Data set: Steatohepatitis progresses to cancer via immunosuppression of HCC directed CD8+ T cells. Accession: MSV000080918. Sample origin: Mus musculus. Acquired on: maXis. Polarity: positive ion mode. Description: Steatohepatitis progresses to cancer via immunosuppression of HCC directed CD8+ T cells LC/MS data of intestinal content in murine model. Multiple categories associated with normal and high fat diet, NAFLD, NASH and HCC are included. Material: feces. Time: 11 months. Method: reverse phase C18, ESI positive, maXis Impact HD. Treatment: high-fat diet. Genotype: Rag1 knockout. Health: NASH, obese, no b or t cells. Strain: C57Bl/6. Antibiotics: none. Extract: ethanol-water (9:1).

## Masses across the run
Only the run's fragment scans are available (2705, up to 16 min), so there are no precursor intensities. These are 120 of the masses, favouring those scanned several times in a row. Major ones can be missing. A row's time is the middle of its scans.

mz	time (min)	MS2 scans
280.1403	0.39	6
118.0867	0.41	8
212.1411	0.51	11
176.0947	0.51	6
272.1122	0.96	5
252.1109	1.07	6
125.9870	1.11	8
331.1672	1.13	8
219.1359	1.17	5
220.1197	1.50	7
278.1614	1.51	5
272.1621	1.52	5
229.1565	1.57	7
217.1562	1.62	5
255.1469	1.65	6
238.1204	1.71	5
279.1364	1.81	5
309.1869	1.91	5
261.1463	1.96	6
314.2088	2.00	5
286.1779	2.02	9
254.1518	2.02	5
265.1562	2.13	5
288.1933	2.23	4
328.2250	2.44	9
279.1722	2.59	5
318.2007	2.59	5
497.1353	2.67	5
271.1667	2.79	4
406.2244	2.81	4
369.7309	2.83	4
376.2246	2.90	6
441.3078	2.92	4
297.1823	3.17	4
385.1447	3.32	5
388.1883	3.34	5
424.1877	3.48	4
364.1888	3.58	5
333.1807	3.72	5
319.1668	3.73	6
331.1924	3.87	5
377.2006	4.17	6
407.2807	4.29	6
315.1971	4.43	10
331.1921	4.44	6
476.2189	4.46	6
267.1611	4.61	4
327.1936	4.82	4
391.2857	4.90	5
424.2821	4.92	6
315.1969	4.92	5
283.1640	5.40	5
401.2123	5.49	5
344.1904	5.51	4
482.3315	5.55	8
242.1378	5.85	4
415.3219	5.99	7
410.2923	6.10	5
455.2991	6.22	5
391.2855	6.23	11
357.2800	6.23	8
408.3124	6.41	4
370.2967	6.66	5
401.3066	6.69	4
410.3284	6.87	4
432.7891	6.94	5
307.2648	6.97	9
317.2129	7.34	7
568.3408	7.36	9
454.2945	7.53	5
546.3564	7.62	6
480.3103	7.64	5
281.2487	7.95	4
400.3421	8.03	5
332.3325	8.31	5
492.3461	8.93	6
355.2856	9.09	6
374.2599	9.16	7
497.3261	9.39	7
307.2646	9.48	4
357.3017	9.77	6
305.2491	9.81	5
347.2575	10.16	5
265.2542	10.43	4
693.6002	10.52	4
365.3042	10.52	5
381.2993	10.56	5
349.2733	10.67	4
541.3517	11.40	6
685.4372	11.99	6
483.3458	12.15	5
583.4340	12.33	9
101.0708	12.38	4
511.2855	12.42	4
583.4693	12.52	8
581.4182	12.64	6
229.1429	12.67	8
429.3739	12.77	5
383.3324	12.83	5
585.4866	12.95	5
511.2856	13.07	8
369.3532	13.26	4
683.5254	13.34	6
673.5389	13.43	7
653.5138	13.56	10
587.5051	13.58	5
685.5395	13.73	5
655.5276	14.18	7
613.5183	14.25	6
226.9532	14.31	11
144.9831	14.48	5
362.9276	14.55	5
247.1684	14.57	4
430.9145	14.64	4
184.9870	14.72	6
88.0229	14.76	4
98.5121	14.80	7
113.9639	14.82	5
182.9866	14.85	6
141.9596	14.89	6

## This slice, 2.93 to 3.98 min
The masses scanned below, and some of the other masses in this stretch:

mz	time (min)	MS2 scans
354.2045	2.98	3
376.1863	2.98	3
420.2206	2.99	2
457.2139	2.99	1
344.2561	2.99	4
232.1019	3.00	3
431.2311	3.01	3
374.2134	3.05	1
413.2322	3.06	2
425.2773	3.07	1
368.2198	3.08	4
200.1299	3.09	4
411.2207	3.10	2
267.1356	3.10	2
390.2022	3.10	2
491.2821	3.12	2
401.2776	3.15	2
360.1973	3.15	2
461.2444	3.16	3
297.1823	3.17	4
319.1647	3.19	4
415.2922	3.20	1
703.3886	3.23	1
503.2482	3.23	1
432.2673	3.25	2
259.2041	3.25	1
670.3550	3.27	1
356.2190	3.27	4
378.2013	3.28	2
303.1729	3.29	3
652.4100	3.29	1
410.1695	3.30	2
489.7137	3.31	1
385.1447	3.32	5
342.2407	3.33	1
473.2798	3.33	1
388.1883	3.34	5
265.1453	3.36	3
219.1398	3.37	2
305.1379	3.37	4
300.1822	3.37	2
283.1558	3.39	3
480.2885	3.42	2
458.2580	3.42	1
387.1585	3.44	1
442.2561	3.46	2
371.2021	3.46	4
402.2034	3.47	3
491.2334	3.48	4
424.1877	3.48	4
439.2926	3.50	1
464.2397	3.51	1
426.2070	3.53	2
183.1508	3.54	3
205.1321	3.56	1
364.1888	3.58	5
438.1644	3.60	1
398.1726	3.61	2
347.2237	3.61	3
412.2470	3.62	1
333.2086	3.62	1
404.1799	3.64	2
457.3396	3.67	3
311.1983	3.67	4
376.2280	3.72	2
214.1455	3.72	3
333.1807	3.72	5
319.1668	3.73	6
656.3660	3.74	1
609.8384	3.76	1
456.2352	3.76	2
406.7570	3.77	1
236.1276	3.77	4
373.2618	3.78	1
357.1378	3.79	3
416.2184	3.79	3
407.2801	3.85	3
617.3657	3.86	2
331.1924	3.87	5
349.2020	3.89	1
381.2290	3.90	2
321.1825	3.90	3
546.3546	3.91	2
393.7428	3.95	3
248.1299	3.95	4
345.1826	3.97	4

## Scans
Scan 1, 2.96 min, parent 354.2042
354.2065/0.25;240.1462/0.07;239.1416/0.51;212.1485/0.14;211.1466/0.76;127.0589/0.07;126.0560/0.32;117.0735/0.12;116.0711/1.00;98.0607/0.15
C17H28N3O5+; most likely C17H27N3O5 as [M+H]+. No structure assigned. Likely class: Carboxylic acids and derivatives.
Candidates for C17H27N3O5 [M+H]+, with the chance of each: CCC(C)C(NC(=O)C1CCCN1C=O)C(=O)N1CCCC1C(=O)O (in silico) (0.12); CC(C)CC(NC(=O)C1CCCN1C=O)C(=O)N1CCCC1C(=O)O (in silico) (0.06); other (0.82)
Fragment ions: 98.0607 C5H8NO+; 116.0711 C5H10NO2+; 126.0560 C6H8NO2+; 239.1416 C12H19N2O3+; 354.2065 C17H28N3O5+ precursor

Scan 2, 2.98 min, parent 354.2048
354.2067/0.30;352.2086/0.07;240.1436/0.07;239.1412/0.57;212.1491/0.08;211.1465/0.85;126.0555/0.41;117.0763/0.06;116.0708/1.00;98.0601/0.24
C17H28N3O5+; most likely C17H27N3O5 as [M+H]+. No structure assigned. Likely class: Carboxylic acids and derivatives.
Candidates for C17H27N3O5 [M+H]+, with the chance of each: CCC(C)C(NC(=O)C1CCCN1C=O)C(=O)N1CCCC1C(=O)O (in silico) (0.12); CC(C)CC(NC(=O)C1CCCN1C=O)C(=O)N1CCCC1C(=O)O (in silico) (0.06); other (0.82)
Fragment ions: 98.0601 C5H8NO+; 116.0708 C5H10NO2+; 126.0555 C6H8NO2+; 211.1465 C11H19N2O2+; 239.1412 C12H19N2O3+; 354.2067 C17H28N3O5+ precursor

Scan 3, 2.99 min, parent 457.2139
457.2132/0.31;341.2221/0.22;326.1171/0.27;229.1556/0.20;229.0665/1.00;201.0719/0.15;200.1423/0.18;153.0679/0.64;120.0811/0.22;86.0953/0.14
Small ions: 120.0811 C8H10N+. Possible markers: 120.0811 (phenylalanine immonium).

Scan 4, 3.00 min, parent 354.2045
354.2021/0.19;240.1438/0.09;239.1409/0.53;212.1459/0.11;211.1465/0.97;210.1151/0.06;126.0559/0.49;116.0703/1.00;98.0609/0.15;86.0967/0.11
C17H28N3O5+; most likely C17H27N3O5 as [M+H]+. No structure assigned. Likely class: Carboxylic acids and derivatives.
Candidates for C17H27N3O5 [M+H]+, with the chance of each: CCC(C)C(NC(=O)C1CCCN1C=O)C(=O)N1CCCC1C(=O)O (in silico) (0.12); CC(C)CC(NC(=O)C1CCCN1C=O)C(=O)N1CCCC1C(=O)O (in silico) (0.06); other (0.82)
Fragment ions: 86.0967 C5H12N+; 98.0609 C5H8NO+; 116.0703 C5H10NO2+; 126.0559 C6H8NO2+; 211.1465 C11H19N2O2+; 239.1409 C12H19N2O3+; 354.2021 C17H28N3O5+ precursor

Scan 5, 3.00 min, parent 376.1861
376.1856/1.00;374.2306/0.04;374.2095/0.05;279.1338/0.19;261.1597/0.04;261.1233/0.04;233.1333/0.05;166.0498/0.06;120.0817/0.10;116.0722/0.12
Appears at about the same time as scan 1, and the two masses fit one molecule, C17H27N3O5, as [M+H]+ there and [M+Na]+ here. Without that clue: Small ions: 120.0817 C8H10N+, 116.0722 C5H10NO2+. Possible markers: 120.0817 (phenylalanine immonium).

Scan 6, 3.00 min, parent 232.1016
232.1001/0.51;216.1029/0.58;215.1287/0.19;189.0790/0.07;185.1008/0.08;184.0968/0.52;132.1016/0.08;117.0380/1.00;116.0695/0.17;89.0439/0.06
[M+H]+ of C10H17NO3S; best candidate, uncertain: 1-(4-methylsulfanylbutanoyl)pyrrolidine-2-carboxylic acid, CSCCCC(=O)N1CCCC1C(=O)O. A better scan would help confirm this.
Candidates for C10H17NO3S [M+H]+, with the chance of each: 1-(4-methylsulfanylbutanoyl)pyrrolidine-2-carboxylic acid, CSCCCC(=O)N1CCCC1C(=O)O (0.54); other (0.46)
Fragment ions: 117.0380 C5H9OS+; 132.1016 C6H14NO2+; 184.0968 C9H14NO3+ loss of CH4S; 232.1001 C10H18NO3S+ precursor

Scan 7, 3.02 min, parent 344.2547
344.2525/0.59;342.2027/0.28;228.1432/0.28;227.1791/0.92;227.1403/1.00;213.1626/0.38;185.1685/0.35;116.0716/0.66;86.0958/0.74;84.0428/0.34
Small ions: 116.0716 C5H10NO2+.

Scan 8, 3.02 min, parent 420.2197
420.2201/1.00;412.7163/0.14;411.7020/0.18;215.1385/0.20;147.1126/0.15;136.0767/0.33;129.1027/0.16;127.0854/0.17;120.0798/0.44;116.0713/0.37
Small ions: 136.0767 C8H10NO+, 116.0713 C5H10NO2+. Possible markers: 136.0767 (tyrosine immonium).

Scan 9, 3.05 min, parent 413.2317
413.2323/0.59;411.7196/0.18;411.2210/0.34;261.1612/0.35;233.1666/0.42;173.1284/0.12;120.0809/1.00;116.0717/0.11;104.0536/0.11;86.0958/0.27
Neutral losses: C6H12O6 to 233.1666. Small ions: 120.0809 C8H10N+, 116.0717 C5H10NO2+. Possible markers: 120.0809 (phenylalanine immonium).

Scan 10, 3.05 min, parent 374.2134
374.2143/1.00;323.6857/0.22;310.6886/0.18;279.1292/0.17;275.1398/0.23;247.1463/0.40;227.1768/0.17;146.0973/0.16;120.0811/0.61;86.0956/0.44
Small ions: 146.0973 C10H12N+, 120.0811 C8H10N+. Possible markers: 120.0811 (phenylalanine immonium).

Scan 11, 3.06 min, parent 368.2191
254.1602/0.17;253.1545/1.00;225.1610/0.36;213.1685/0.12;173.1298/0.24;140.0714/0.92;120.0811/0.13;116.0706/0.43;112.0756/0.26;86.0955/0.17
C18H30N3O5+; most likely C18H29N3O5 as [M+H]+. No structure assigned. Likely class: Polypeptides.
Candidates for C18H29N3O5 [M+H]+, with the chance of each: CCC(C)C(NC(=O)C1CCCN1C(C)=O)C(=O)N1CCCC1C(=O)O (in silico) (0.09); CC(=O)N1CCCC1C(=O)NC(CC(C)C)C(=O)N1CCCC1C(=O)O (in silico) (0.08); other (0.83)
Fragment ions: 112.0756 C6H10NO+; 116.0706 C5H10NO2+; 120.0811 C8H10N+; 140.0714 C7H10NO2+; 173.1298 C8H17N2O2+; 225.1610 C12H21N2O2+; 253.1545 C13H21N2O3+

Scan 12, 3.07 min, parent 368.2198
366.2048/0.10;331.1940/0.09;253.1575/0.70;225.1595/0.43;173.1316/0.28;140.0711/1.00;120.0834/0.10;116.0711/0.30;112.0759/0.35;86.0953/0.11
C18H30N3O5+; most likely C18H29N3O5 as [M+H]+. No structure assigned. Likely class: Polypeptides.
Candidates for C18H29N3O5 [M+H]+, with the chance of each: CCC(C)C(NC(=O)C1CCCN1C(C)=O)C(=O)N1CCCC1C(=O)O (in silico) (0.09); CC(=O)N1CCCC1C(=O)NC(CC(C)C)C(=O)N1CCCC1C(=O)O (in silico) (0.08); other (0.83)
Fragment ions: 112.0759 C6H10NO+; 116.0711 C5H10NO2+; 140.0711 C7H10NO2+; 253.1575 C13H21N2O3+

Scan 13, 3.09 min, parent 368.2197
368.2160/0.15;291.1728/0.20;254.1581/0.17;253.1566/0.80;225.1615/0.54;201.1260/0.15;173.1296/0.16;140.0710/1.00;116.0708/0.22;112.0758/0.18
C18H30N3O5+; most likely C18H29N3O5 as [M+H]+. No structure assigned. Likely class: Polypeptides.
Candidates for C18H29N3O5 [M+H]+, with the chance of each: CCC(C)C(NC(=O)C1CCCN1C(C)=O)C(=O)N1CCCC1C(=O)O (in silico) (0.09); CC(=O)N1CCCC1C(=O)NC(CC(C)C)C(=O)N1CCCC1C(=O)O (in silico) (0.08); other (0.83)
Fragment ions: 112.0758 C6H10NO+; 116.0708 C5H10NO2+; 140.0710 C7H10NO2+; 173.1296 C8H17N2O2+; 201.1260 C12H15N3+•; 225.1615 C12H21N2O2+; 253.1566 C13H21N2O3+; 291.1728 C16H23N2O3+ loss of C2H7NO2; 368.2160 C18H30N3O5+ precursor

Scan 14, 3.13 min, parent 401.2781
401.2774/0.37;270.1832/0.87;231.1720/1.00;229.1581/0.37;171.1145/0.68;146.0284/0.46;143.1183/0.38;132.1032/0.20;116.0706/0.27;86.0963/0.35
C19H37N4O5+; most likely C19H36N4O5 as [M+H]+. No structure assigned.
Fragment ions: 86.0963 C5H12N+; 116.0706 C5H10NO2+; 132.1032 C6H14NO2+; 143.1183 C7H15N2O+; 171.1145 C8H15N2O2+; 231.1720 C11H23N2O3+; 270.1832 C13H24N3O3+; 401.2774 C19H37N4O5+ precursor

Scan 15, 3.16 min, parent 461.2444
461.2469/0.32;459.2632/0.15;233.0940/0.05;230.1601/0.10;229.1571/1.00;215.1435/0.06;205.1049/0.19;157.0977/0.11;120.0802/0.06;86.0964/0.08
C20H37N4O6S+; most likely C20H36N4O6S as [M+H]+. No structure assigned. Likely class: Carboxylic acids and derivatives.
Candidates for C20H36N4O6S [M+H]+, with the chance of each: CCC(C)C(NC(=O)C1CCCN1C(=O)C(CCSC)NC(=O)C(N)C(C)O)C(=O)O (in silico) (0.13); CSCCC(NC(=O)C(N)C(C)O)C(=O)N1CCCC1C(=O)NC(CC(C)C)C(=O)O (in silico) (0.06); other (0.81)
Fragment ions: 86.0964 C5H12N+; 157.0977 C7H13N2O2+; 205.1049 C13H17S+; 215.1435 C15H19O+; 229.1571 C11H21N2O3+; 233.0940 C12H13N2O3+; 461.2469 C20H37N4O6S+ precursor

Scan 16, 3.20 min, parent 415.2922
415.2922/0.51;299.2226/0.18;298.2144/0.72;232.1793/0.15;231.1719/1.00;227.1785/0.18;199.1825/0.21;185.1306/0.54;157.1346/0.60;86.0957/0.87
C20H39N4O5+; most likely C20H38N4O5 as [M+H]+. No structure assigned. Likely class: Polypeptides.
Fragment ions: 157.1346 C8H17N2O+; 185.1306 C9H17N2O2+; 199.1825 C11H23N2O+; 231.1719 C11H23N2O3+; 298.2144 C15H28N3O3+; 299.2226 C17H31O4+; 415.2922 C20H39N4O5+ precursor

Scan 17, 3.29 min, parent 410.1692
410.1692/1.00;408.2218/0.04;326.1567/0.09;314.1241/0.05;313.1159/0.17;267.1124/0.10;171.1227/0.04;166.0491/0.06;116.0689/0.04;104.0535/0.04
C20H25N3NaO5+; most likely C20H25N3O5 as [M+Na]+. No structure assigned. Another ion of the same compound would help confirm this.
Fragment ions: 166.0491 C6H9NNaO3+; 267.1124 C14H16N2NaO2+; 313.1159 C15H18N2NaO4+ loss of C5H7NO; 314.1241 C15H19N2NaO4+•; 410.1692 C20H25N3NaO5+ precursor

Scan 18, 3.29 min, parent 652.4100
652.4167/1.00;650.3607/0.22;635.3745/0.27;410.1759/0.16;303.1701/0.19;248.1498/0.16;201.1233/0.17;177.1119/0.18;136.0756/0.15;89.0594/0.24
Ion formula probably C28H62NO15+. A better scan would help confirm this.

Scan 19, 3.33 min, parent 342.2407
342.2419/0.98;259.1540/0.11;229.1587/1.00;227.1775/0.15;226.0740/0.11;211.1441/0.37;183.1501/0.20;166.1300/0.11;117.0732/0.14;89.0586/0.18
C17H32N3O4+; most likely C17H31N3O4 as [M+H]+. No structure assigned.
Fragment ions: 183.1501 C10H19N2O+; 211.1441 C11H19N2O2+; 227.1775 C12H23N2O2+; 342.2419 C17H32N3O4+ precursor

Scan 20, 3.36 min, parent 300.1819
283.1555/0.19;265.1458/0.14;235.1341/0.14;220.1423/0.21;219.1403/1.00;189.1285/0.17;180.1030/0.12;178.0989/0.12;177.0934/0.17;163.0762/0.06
C15H26NO5+; most likely C15H22O5 as [M+NH4]+. No structure assigned.
Fragment ions: 163.0762 C10H11O2+; 178.0989 C11H14O2+•; 180.1030 C10H14NO2+; 189.1285 C13H17O+; 219.1403 C14H19O2+; 235.1341 C14H19O3+; 265.1458 C15H21O4+ loss of H2O + NH3; 283.1555 C15H23O5+ loss of NH3

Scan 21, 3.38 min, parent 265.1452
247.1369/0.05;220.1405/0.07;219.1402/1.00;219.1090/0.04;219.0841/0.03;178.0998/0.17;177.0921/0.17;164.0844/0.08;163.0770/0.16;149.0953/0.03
Comes out with scan 20, and together they fit one molecule, C15H22O5, as [M+NH4]+ there and [M+H-H2O]+ here. So this ion is probably C15H21O4+.
Fragment ions: 163.0770 C10H11O2+; 177.0921 C11H13O2+ loss of C4H8O2; 178.0998 C11H14O2+•; 219.1402 C14H19O2+ loss of CH2O2

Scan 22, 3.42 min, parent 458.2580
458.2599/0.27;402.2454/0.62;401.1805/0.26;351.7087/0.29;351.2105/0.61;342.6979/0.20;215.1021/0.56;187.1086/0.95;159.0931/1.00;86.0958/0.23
Unassigned.

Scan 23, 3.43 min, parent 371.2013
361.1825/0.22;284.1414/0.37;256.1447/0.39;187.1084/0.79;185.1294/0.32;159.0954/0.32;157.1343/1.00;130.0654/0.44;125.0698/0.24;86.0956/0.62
Small ions: 130.0654 C9H8N+. Possible markers: 130.0654 (indole methylene).

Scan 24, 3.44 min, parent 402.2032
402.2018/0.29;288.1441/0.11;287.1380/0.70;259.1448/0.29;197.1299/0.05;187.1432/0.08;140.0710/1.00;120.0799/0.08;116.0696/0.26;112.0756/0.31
C21H28N3O5+; most likely C21H27N3O5 as [M+H]+. No structure assigned. Likely class: Polypeptides.
Candidates for C21H27N3O5 [M+H]+, with the chance of each: CC(=O)N1CCCC1C(=O)NC(Cc1ccccc1)C(=O)N1CCCC1C(=O)O (in silico) (0.23); other (0.77)
Fragment ions: 112.0756 C6H10NO+; 140.0710 C7H10NO2+; 197.1299 C10H17N2O2+; 259.1448 C15H19N2O2+; 402.2018 C21H28N3O5+ precursor

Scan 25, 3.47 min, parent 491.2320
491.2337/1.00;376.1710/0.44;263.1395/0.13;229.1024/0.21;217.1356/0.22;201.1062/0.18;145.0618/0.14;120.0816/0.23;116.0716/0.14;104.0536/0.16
C24H35N4O5S+; most likely C24H34N4O5S as [M+H]+. No structure assigned. Likely class: Polypeptides.
Candidates for C24H34N4O5S [M+H]+, with the chance of each: CSCCC(N)C(=O)N1CCCC1C(=O)NC(Cc1ccccc1)C(=O)N1CCCC1C(=O)O (in silico) (0.22); other (0.78)
Fragment ions: 104.0536 C4H10NS+; 116.0716 C5H10NO2+; 120.0816 C8H10N+; 145.0618 C5H9N2O3+; 201.1062 C9H17N2OS+; 217.1356 C13H17N2O+; 263.1395 C14H19N2O3+; 376.1710 C19H26N3O3S+; 491.2337 C24H35N4O5S+ precursor

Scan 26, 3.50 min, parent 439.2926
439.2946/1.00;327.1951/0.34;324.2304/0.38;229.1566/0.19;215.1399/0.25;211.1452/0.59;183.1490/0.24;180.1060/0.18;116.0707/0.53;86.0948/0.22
C22H39N4O5+; most likely C22H38N4O5 as [M+H]+. No structure assigned. Likely class: Polypeptides.
Candidates for C22H38N4O5 [M+H]+, with the chance of each: CCC(C)C(N)C(=O)N1CCCC1C(=O)NC(CC(C)C)C(=O)N1CCCC1C(=O)O (in silico) (0.05); CC(C)CC(N)C(=O)N1CCCC1C(=O)NC(CC(C)C)C(=O)N1CCCC1C(=O)O (in silico) (0.04); CCC(C)C(NC(=O)C1CCCN1C(=O)C(N)CC(C)C)C(=O)N1CCCC1C(=O)O (in silico) (0.03); other (0.88)
Fragment ions: 116.0707 C5H10NO2+; 211.1452 C11H19N2O2+; 215.1399 C10H19N2O3+; 229.1566 C11H21N2O3+; 324.2304 C17H30N3O3+; 327.1951 C16H27N2O5+; 439.2946 C22H39N4O5+ precursor

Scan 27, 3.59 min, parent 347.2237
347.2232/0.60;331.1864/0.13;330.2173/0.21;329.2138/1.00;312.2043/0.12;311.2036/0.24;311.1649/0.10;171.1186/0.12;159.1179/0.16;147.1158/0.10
Ion formula C21H31O4+; adduct and structure open.
Candidates, with the chance of each: Tetrahydrocortisone, CC12CCC(O)CC1CCC1C2C(=O)CC2(C)C1CCC2(O)C(=O)CO as [M+H-H2O]+ (0.24); CC12CCC3C(C1CCC2=O)C1(CC2CC(=O)CCC23C)OCCO1 as [M+H]+ (0.06); other (0.70)
Fragment ions: 159.1179 C12H15+; 171.1186 C13H15+; 311.2036 C21H27O2+ loss of 2 H2O; 329.2138 C21H29O3+ loss of H2O; 347.2232 C21H31O4+ precursor

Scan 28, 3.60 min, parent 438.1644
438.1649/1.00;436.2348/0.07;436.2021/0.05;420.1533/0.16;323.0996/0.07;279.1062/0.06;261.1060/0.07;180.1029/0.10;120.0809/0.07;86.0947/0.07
Neutral losses: H2O to 420.1533. Small ions: 120.0809 C8H10N+. Possible markers: 120.0809 (phenylalanine immonium).

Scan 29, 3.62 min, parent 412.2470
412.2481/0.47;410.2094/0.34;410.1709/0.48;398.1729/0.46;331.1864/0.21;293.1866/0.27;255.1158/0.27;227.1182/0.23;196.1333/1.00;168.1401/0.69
Small ions: 168.1401 C10H18NO+.

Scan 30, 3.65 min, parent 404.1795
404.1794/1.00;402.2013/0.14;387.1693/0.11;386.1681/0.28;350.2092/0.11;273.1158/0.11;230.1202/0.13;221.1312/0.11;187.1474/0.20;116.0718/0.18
Small ions: 116.0718 C5H10NO2+.

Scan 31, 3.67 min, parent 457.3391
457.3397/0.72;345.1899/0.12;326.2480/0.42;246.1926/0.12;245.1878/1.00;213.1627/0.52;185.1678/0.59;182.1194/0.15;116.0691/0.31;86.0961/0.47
C23H45N4O5+; most likely C23H44N4O5 as [M+H]+. No structure assigned.
Fragment ions: 86.0961 C5H12N+; 182.1194 C10H16NO2+; 245.1878 C12H25N2O3+; 457.3397 C23H45N4O5+ precursor

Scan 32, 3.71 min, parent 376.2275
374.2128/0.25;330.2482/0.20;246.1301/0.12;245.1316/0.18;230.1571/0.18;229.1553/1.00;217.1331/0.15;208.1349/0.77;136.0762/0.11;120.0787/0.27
Formula candidates: C17H34N3O4S+ 0.08.

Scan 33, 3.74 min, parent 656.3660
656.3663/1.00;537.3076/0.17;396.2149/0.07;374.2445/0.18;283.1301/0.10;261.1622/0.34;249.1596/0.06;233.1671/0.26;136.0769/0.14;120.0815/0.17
C34H50N5O8+; most likely C34H49N5O8 as [M+H]+. No structure assigned.
Candidates for C34H49N5O8 [M+H]+, with the chance of each: CC(C)CC(NC(=O)C(N)Cc1ccccc1)C(=O)NC(CC(C)C)C(=O)NC(Cc1ccc(O)cc1)C(=O)NC(C(=O)O)C(C)O (in silico) (0.11); other (0.89)
Fragment ions: 120.0815 C8H10N+; 136.0769 C8H10NO+; 233.1671 C14H21N2O+; 261.1622 C15H21N2O2+; 283.1301 C13H19N2O5+; 374.2445 C21H32N3O3+; 396.2149 C19H30N3O6+; 656.3663 C34H50N5O8+ precursor

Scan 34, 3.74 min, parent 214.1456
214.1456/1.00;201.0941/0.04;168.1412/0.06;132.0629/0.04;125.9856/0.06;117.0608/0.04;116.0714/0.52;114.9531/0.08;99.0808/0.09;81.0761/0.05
Ion formula probably C11H20NO3+. Likely class: Carboxylic acids and derivatives.
Fragment ions: 99.0808 C6H11O+; 116.0714 C5H10NO2+ loss of C6H10O; 214.1456 C11H20NO3+ precursor

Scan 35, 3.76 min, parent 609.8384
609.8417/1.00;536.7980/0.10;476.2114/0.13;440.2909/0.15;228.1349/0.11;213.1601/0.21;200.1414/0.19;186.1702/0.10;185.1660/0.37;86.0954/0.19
Unknown.

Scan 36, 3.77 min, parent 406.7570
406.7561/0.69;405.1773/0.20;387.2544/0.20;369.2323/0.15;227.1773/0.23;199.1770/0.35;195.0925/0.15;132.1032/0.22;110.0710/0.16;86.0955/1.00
Small ions: 132.1032 C6H14NO2+.

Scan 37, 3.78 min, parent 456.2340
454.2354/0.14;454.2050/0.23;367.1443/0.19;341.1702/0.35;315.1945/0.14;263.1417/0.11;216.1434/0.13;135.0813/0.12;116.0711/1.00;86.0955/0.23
Small ions: 116.0711 C5H10NO2+.

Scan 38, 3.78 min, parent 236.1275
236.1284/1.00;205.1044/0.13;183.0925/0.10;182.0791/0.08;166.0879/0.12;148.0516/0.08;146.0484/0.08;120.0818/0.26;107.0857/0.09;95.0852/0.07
Ion formula probably C13H18NO3+. A better scan would help confirm this.

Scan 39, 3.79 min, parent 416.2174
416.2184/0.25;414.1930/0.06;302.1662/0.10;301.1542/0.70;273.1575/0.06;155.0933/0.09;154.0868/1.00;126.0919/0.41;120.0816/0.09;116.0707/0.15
C22H30N3O5+; most likely C22H29N3O5 as [M+H]+. No structure assigned. A better scan would help confirm this.
Fragment ions: 116.0707 C5H10NO2+; 120.0816 C8H10N+; 126.0919 C7H12NO+; 154.0868 C8H12NO2+; 302.1662 C20H20N3+; 416.2184 C22H30N3O5+ precursor

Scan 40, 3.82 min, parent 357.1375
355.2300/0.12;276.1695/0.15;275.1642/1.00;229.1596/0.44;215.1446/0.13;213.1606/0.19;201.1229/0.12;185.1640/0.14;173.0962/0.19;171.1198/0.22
No confident match or formula.

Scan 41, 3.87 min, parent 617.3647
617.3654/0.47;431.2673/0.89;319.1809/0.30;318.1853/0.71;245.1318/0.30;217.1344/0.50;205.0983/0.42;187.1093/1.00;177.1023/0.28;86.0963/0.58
C31H49N6O7+; most likely C31H48N6O7 as [M+H]+. No structure assigned. Likely class: Polypeptides.
Fragment ions: 86.0963 C5H12N+; 177.1023 C10H13N2O+; 187.1093 C8H15N2O3+; 205.0983 C11H13N2O2+; 217.1344 C13H17N2O+; 431.2673 C23H35N4O4+; 617.3654 C31H49N6O7+ precursor

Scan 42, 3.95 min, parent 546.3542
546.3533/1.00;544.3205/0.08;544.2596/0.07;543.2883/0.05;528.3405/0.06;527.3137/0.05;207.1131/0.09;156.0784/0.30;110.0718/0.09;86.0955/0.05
Ion formula C30H48N3O6+; adduct and structure open.
Fragment ions: 110.0718 C5H8N3+; 156.0784 C6H10N3O2+; 207.1131 C11H15N2O2+; 546.3533 C30H48N3O6+ precursor

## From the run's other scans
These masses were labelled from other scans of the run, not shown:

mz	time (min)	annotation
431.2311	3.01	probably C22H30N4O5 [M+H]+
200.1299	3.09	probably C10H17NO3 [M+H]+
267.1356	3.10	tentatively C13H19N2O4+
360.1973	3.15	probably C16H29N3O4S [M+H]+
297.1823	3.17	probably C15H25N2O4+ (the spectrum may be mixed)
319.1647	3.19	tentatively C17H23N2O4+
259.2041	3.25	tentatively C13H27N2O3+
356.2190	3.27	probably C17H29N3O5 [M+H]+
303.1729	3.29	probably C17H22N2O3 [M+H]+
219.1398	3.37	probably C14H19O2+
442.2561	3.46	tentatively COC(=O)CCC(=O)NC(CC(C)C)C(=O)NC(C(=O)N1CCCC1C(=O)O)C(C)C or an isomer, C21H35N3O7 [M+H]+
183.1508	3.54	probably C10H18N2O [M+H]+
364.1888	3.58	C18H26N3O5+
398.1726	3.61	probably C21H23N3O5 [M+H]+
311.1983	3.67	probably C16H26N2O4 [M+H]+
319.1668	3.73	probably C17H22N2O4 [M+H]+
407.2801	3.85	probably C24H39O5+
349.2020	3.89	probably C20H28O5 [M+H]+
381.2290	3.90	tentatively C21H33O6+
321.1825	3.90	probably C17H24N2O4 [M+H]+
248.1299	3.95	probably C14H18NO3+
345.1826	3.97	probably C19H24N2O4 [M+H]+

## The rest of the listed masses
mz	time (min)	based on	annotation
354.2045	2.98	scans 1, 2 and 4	probably C17H27N3O5 [M+H]+
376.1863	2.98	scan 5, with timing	probably [M+Na]+ of the molecule that gives 354.2045 (C17H27N3O5)
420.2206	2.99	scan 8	not assigned
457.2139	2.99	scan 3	not assigned
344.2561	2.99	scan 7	not assigned
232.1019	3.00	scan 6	tentatively 1-(4-methylsulfanylbutanoyl)pyrrolidine-2-carboxylic acid, C10H17NO3S [M+H]+
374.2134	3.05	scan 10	not assigned
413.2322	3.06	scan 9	not assigned
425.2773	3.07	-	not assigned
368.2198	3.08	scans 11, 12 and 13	probably C18H29N3O5 [M+H]+
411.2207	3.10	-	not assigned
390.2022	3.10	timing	probably [M+Na]+ of the molecule that gives 368.2198 (C18H29N3O5)
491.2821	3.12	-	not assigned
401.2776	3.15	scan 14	probably C19H36N4O5 [M+H]+
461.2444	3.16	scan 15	probably C20H36N4O6S [M+H]+
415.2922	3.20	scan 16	probably C20H38N4O5 [M+H]+
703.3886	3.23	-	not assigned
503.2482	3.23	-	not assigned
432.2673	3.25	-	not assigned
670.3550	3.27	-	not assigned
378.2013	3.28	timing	probably [M+Na]+ of the molecule that gives 356.2190 (C17H29N3O5)
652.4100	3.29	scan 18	tentatively C28H62NO15+
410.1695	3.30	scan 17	probably C20H25N3O5 [M+Na]+
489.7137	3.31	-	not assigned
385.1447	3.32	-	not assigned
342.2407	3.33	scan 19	probably C17H31N3O4 [M+H]+
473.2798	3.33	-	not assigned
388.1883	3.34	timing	probably [M+H]+ of the molecule that gives 410.1695 (C20H25N3O5)
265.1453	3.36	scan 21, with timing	probably [M+H-H2O]+ of the molecule that gives 300.1822 (C15H22O5)
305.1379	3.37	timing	probably [M+Na]+ of the molecule that gives 300.1822 (C15H22O5)
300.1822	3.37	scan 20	probably C15H22O5 [M+NH4]+
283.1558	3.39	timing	probably [M+H]+ of the molecule that gives 300.1822 (C15H22O5)
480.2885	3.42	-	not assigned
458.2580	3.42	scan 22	not assigned
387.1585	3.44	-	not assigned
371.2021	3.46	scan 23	not assigned
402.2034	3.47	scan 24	probably C21H27N3O5 [M+H]+
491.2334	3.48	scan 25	probably C24H34N4O5S [M+H]+
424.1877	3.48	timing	probably [M+Na]+ of the molecule that gives 402.2034 (C21H27N3O5)
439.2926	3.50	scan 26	probably C22H38N4O5 [M+H]+
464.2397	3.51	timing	probably [M+Na]+ of the molecule that gives 442.2561 (C21H35N3O7)
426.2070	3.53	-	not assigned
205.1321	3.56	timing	probably [M+Na]+ of the molecule that gives 183.1508 (C10H18N2O)
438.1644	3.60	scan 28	not assigned
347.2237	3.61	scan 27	C21H31O4+
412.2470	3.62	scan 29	not assigned
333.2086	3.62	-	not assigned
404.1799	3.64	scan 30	not assigned
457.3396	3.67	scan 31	probably C23H44N4O5 [M+H]+
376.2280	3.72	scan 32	not assigned
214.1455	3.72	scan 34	tentatively C11H20NO3+
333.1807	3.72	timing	probably [M+Na]+ of the molecule that gives 311.1983 (C16H26N2O4)
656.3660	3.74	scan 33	probably C34H49N5O8 [M+H]+
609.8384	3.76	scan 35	not assigned
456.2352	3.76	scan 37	not assigned
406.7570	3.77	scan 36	not assigned
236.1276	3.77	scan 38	tentatively C13H18NO3+
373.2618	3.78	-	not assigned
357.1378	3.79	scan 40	not assigned
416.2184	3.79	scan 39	probably C22H29N3O5 [M+H]+
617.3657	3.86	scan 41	probably C31H48N6O7 [M+H]+
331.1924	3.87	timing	probably [M+H-H2O]+ of the molecule that gives 349.2020 (C20H28O5)
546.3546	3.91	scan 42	C30H48N3O6+
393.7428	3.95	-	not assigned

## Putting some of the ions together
- At 2.98 min, 2 masses probably come from one molecule, C17H27N3O5: 354.2045 [M+H]+ and 376.1863 [M+Na]+.
- At 3.08 min, 2 masses probably come from one molecule, C18H29N3O5: 368.2198 [M+H]+ and 390.2022 [M+Na]+.
- At 3.27 min, 2 masses probably come from one molecule, C17H29N3O5: 356.2190 [M+H]+ and 378.2013 [M+Na]+.
- At 3.30 min, 2 masses probably come from one molecule, C20H25N3O5: 410.1695 [M+Na]+ and 388.1883 [M+H]+.
- At 3.37 min, 4 masses probably come from one molecule, C15H22O5: 300.1822 [M+NH4]+, 283.1558 [M+H]+, 305.1379 [M+Na]+ and 265.1453 [M+H-H2O]+.
- At 3.46 min, 2 masses probably come from one molecule, tentatively COC(=O)CCC(=O)NC(CC(C)C)C(=O)NC(C(=O)N1CCCC1C(=O)O)C(C)C or an isomer (C21H35N3O7): 442.2561 [M+H]+ and 464.2397 [M+Na]+.
- At 3.47 min, 2 masses probably come from one molecule, C21H27N3O5: 402.2034 [M+H]+ and 424.1877 [M+Na]+.
- At 3.54 min, 2 masses probably come from one molecule, C10H18N2O: 183.1508 [M+H]+ and 205.1321 [M+Na]+.
- At 3.67 min, 2 masses probably come from one molecule, C16H26N2O4: 311.1983 [M+H]+ and 333.1807 [M+Na]+.
- At 3.89 min, 2 masses probably come from one molecule, C20H28O5: 349.2020 [M+H]+ and 331.1924 [M+H-H2O]+.